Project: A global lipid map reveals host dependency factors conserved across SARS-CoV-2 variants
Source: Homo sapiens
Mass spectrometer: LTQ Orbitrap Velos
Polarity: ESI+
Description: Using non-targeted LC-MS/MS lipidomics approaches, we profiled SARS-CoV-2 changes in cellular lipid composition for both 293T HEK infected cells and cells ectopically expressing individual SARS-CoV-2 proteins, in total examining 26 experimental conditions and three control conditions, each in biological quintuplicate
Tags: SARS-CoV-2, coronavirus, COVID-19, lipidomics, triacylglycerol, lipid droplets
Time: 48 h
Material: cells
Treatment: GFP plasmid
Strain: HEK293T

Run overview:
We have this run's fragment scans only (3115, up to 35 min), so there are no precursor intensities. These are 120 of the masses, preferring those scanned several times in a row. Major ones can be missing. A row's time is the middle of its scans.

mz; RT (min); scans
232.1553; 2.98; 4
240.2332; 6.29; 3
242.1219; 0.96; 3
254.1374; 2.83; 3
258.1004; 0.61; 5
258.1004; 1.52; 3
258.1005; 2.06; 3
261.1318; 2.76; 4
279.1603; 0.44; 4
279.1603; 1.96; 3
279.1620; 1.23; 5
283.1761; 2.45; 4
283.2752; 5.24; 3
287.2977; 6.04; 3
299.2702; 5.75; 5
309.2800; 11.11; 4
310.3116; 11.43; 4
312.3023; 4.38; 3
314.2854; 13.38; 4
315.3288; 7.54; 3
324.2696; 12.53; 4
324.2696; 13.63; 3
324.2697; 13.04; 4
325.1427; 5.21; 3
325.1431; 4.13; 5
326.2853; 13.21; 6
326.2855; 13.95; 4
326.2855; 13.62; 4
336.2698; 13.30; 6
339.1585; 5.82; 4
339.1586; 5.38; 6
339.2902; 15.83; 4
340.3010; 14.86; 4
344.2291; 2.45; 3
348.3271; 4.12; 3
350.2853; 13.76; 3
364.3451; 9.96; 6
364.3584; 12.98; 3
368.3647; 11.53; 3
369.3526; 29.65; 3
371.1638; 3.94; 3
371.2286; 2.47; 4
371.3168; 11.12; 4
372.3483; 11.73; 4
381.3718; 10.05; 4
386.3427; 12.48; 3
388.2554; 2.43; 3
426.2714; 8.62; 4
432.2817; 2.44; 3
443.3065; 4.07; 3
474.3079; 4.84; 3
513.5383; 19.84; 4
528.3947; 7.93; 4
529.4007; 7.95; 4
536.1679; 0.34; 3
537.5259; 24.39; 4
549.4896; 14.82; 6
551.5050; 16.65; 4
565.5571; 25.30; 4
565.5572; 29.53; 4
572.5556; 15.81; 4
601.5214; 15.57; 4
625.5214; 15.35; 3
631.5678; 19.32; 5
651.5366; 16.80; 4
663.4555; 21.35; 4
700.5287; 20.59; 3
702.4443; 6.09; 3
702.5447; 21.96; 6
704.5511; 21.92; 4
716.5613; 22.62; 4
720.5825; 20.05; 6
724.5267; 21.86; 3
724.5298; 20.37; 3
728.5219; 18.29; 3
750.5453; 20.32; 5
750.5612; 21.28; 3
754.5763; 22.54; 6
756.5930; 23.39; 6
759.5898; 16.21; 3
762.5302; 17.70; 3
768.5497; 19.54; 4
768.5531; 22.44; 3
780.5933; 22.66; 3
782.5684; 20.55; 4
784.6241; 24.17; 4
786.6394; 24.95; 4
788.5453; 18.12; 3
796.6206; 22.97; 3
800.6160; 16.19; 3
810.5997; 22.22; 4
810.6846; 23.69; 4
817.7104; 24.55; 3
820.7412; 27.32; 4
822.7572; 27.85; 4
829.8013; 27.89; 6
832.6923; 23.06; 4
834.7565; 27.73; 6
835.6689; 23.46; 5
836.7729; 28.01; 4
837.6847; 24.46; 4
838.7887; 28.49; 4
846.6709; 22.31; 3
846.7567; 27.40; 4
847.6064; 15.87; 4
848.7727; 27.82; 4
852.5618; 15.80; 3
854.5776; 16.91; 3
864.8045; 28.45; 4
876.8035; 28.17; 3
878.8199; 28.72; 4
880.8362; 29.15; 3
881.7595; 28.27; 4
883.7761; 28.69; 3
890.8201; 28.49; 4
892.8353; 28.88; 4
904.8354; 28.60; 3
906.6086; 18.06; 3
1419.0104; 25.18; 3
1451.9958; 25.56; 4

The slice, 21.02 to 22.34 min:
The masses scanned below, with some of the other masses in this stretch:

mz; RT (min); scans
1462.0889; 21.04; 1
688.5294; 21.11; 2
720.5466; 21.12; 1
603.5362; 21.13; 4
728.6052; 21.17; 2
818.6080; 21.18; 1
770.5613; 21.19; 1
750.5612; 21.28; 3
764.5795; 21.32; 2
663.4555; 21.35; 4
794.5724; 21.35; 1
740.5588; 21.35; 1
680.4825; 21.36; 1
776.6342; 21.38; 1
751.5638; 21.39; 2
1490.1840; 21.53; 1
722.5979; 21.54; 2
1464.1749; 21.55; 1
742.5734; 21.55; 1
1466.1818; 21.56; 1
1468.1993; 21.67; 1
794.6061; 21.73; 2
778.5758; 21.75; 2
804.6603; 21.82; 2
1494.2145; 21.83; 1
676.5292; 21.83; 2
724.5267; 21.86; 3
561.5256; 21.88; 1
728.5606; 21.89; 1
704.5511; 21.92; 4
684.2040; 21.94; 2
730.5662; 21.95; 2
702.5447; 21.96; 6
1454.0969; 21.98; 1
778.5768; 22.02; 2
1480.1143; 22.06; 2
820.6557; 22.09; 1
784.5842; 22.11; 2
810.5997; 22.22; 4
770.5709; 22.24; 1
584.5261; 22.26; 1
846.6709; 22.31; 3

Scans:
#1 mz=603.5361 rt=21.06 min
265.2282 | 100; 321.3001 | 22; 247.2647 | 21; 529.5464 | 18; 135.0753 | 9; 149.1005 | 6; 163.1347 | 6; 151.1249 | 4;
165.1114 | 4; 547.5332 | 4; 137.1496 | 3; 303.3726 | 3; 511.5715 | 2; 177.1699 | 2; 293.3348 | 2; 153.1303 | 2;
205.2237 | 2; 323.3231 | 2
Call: Tentative composition C39H71O4+. A better scan would help confirm this. Much of the strong signal is not assigned to this ion.

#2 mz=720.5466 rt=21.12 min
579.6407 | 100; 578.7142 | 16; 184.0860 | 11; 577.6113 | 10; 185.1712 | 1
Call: Tentative composition C39H77NO8P+. The selected precursor is its M+2 isotope peak.

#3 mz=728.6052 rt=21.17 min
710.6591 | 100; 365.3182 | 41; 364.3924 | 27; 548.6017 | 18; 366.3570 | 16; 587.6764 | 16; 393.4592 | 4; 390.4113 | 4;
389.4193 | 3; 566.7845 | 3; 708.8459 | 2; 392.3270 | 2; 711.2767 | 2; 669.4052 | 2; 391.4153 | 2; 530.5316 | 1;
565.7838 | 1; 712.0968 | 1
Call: Tentative composition C42H82NO8+. A better scan would help confirm this. Much of the strong signal is not assigned to this ion.

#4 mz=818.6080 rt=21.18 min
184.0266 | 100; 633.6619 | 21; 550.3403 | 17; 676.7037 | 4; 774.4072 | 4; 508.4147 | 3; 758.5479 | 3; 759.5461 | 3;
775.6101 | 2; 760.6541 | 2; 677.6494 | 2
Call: Tentative composition C48H85NO7P+. A better scan would help confirm this.

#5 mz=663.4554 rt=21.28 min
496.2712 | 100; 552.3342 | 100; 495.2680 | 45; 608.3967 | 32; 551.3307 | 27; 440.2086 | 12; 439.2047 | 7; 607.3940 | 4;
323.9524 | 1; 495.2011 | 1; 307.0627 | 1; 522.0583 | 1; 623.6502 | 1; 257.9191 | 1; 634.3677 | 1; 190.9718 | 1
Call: [M+H]+ of C42H63O4P, probably Tris(2,4-di-tert-butylphenyl)phosphate, CC(C)(C)c1ccc(OP(=O)(Oc2ccc(C(C)(C)C)cc2C(C)(C)C)Oc2ccc(C(C)(C)C)cc2C(C)(C)C)c(C(C)(C)C)c1.

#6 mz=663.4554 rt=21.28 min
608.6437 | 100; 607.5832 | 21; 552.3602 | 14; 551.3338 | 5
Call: Composition C42H64O4P+; not identified further. A better scan would help confirm this. Much of the strong signal is not assigned to this ion.

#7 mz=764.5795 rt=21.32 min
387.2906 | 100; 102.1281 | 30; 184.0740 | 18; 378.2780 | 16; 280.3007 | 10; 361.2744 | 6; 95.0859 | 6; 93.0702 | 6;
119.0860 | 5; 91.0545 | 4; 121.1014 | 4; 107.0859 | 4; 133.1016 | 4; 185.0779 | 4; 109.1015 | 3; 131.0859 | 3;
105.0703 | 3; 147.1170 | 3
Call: Small ions: 102.1281 C6H16N+, 95.0859 C7H11+, 93.0702 C7H9+. No formula scored well. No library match.

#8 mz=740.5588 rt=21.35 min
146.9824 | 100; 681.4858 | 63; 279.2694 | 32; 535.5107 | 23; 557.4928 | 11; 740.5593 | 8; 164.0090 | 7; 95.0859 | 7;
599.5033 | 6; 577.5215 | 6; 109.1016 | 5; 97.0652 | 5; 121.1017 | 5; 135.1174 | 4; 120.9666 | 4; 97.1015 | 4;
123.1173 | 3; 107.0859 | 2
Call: Ion C40H80NNaO7P+, likely [M+Na]+ of C40H80NO7P; structure open. Confidence 0.88. Class: Glycerophospholipids.
Assigned peaks: 95.0859 C7H11+ | 97.0652 C6H9O+ | 109.1016 C8H13+ | 121.1017 C9H13+ | 135.1174 C10H15+ | 146.9824 C2H5NaO4P+ | 164.0090 C2H8NNaO4P+ | 279.2694 C19H35O+ | 535.5107 C35H67O3+ | 557.4928 C35H66NaO3+ (loss of C5H14NO4P) | 577.5215 C37H69O4+ | 681.4858 C37H71NaO7P+ (loss of C3H9N) | 740.5593 C40H80NNaO7P+ (precursor)

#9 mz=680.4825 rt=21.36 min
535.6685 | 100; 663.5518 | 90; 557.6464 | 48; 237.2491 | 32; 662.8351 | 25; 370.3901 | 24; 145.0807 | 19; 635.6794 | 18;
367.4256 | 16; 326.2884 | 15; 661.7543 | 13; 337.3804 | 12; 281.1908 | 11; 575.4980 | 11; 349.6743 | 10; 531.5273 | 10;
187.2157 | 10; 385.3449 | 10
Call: Tentative composition C42H67NO4P+. Another ion of the same compound would help confirm this. Much of the strong signal is not assigned to this ion.

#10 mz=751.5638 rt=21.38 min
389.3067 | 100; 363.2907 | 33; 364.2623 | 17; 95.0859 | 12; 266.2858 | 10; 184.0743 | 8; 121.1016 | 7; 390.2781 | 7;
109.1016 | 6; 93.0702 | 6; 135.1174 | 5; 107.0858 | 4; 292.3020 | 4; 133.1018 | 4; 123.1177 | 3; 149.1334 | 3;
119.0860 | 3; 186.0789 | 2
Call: A weak lead: PA O-41:5, C44H79O7P, [M+H]+. Confidence 0.71.
Assigned peaks: 93.0702 C7H9+ | 95.0859 C7H11+ | 107.0858 C8H11+ | 109.1016 C8H13+ | 121.1016 C9H13+ | 135.1174 C10H15+ | 363.2907 C23H39O3+ | 364.2623 C22H36O4+• | 389.3067 C25H41O3+

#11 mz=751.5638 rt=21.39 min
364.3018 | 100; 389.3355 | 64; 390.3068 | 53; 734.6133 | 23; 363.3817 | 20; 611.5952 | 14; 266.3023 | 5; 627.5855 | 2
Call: Tentative composition C44H80O7P+. A better scan would help confirm this. Much of the strong signal is not assigned to this ion.

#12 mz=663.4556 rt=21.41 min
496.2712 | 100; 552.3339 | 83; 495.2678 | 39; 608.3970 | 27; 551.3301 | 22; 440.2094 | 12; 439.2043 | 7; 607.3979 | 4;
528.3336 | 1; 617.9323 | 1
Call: [M+H]+ of C42H63O4P, probably Tris(2,4-di-tert-butylphenyl)phosphate, CC(C)(C)c1ccc(OP(=O)(Oc2ccc(C(C)(C)C)cc2C(C)(C)C)Oc2ccc(C(C)(C)C)cc2C(C)(C)C)c(C(C)(C)C)c1.

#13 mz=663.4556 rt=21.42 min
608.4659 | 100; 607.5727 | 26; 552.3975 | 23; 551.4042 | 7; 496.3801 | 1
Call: Composition C42H64O4P+; not identified further. A better scan would help confirm this. Much of the strong signal is not assigned to this ion.

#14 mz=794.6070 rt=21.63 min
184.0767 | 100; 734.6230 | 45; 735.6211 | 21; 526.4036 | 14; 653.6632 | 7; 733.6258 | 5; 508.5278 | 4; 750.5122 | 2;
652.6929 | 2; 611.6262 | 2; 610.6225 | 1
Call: Ion C46H85NO7P+, likely [M+H]+ of C46H84NO7P; structure open. Confidence 0.82. Class: Glycerophospholipids.
Assigned peaks: 184.0767 C12H10NO+ | 526.4036 C30H57NO4P+

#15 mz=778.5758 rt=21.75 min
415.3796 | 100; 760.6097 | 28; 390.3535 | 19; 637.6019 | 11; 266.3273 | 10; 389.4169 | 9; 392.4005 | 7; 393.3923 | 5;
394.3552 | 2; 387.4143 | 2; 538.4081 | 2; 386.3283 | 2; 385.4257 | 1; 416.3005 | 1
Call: Composition C45H81NO7P+; not identified further. Confidence 0.92. Class: Glycerophospholipids. A better scan would help confirm this.
Assigned peaks: 415.3796 C25H51O4+

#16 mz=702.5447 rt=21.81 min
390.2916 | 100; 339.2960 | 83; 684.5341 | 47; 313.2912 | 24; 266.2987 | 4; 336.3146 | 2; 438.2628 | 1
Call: Tentative composition C39H77NO7P+. Confidence 0.86. Class: Glycerophospholipids.
Assigned peaks: 684.5341 C39H75NO6P+ (loss of H2O)

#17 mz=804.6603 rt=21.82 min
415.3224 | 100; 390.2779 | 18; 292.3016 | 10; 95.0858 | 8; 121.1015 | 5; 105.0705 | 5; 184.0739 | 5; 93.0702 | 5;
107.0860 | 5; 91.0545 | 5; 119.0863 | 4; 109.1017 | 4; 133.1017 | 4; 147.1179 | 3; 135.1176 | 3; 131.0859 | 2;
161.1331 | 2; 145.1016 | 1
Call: Small ions: 121.1015 C9H13+, 95.0858 C7H11+. No formula scored well. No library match.

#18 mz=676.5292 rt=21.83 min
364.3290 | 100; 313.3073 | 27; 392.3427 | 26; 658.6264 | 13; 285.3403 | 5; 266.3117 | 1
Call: Tentative composition C37H75NO7P+. A better scan would help confirm this. Much of the strong signal is not assigned to this ion.

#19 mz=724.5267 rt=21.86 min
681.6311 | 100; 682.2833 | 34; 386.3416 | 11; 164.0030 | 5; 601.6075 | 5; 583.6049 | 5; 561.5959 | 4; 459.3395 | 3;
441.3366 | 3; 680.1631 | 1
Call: Composition C39H76NNaO7P+; not identified further. A better scan would help confirm this. Much of the strong signal is not assigned to this ion.

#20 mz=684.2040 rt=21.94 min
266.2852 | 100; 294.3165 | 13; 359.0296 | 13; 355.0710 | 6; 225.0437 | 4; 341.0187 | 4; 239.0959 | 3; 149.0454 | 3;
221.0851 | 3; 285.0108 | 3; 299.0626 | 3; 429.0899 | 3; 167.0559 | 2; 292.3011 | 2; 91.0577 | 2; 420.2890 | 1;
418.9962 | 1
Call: Likely siloxane background ion. Confidence 0.95.

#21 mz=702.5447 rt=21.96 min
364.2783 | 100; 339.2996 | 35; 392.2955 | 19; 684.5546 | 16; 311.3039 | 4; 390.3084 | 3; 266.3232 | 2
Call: Tentative composition C39H77NO7P+. Confidence 0.80. Class: Glycerophospholipids. A better scan would help confirm this.

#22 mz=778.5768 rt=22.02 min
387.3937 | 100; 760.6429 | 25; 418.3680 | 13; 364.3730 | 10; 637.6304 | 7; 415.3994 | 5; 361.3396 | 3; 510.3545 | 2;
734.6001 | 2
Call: Tentative composition C45H81NO7P+. Much of the strong signal is not assigned to this ion.

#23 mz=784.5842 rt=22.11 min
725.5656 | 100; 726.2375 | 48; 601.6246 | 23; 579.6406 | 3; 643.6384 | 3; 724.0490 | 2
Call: Tentative composition C42H84NNaO8P+. A better scan would help confirm this.

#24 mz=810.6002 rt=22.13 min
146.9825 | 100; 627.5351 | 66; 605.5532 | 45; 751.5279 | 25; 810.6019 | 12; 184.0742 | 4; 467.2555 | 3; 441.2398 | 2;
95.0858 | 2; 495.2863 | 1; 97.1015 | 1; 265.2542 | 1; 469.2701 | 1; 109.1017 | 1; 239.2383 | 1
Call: Composition C44H86NNaO8P+; not identified further. A better scan would help confirm this. Confidence 0.92.
Assigned peaks: 146.9825 C2H5NaO4P+ | 605.5532 C39H73O4+ | 751.5279 C41H77NaO8P+ (loss of C3H9N) | 810.6019 C44H86NNaO8P+ (precursor)

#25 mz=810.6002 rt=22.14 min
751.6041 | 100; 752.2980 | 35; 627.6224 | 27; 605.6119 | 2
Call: Composition C44H86NNaO8P+; not identified further. A better scan would help confirm this.

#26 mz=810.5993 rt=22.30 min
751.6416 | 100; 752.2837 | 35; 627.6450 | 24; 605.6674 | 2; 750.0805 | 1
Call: Tentative composition C44H86NNaO8P+. A better scan would help confirm this. Much of the strong signal is not assigned to this ion.

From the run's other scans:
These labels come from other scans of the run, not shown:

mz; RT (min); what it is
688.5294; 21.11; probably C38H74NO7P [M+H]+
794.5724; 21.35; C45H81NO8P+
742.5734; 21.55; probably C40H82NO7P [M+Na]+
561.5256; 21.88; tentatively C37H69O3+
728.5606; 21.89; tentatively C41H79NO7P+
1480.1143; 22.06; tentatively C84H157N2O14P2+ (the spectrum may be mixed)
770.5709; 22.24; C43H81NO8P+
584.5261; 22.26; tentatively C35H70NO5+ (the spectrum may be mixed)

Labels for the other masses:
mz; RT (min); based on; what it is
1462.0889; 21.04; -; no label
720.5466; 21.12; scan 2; perhaps an isotope peak of C39H77NO8P+
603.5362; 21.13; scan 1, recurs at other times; tentatively C39H71O4+ (the spectrum may be mixed) (perhaps background, or a peak's tail)
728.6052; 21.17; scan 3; tentatively C42H82NO8+ (the spectrum may be mixed)
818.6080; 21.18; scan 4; tentatively C48H85NO7P+
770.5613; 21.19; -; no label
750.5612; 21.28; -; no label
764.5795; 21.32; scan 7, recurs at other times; no label (perhaps background, or a peak's tail)
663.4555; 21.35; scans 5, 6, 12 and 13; likely Tris(2,4-di-tert-butylphenyl)phosphate, C42H63O4P [M+H]+, usually a lab contaminant
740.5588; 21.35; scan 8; probably C40H80NO7P [M+Na]+
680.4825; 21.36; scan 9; tentatively C42H67NO4P+ (the spectrum may be mixed)
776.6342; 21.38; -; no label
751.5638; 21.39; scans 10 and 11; tentatively PA O-41:5, C44H79O7P [M+H]+
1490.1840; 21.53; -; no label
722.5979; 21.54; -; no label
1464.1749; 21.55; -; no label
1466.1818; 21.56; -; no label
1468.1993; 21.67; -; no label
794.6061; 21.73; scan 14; probably C46H84NO7P [M+H]+
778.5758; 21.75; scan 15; probably C45H81NO7P+
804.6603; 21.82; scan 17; no label
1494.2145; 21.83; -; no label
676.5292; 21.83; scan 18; tentatively C37H75NO7P+ (the spectrum may be mixed)
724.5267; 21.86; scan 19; probably C39H76NNaO7P+ (the spectrum may be mixed)
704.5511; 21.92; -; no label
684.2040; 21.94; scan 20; probably a siloxane background ion
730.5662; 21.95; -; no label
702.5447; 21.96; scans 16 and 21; tentatively C39H77NO7P+
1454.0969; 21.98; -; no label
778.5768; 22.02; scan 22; tentatively C45H81NO7P+ (the spectrum may be mixed)
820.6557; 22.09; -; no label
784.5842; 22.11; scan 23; tentatively C42H84NNaO8P+
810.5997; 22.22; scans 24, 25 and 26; probably C44H86NNaO8P+
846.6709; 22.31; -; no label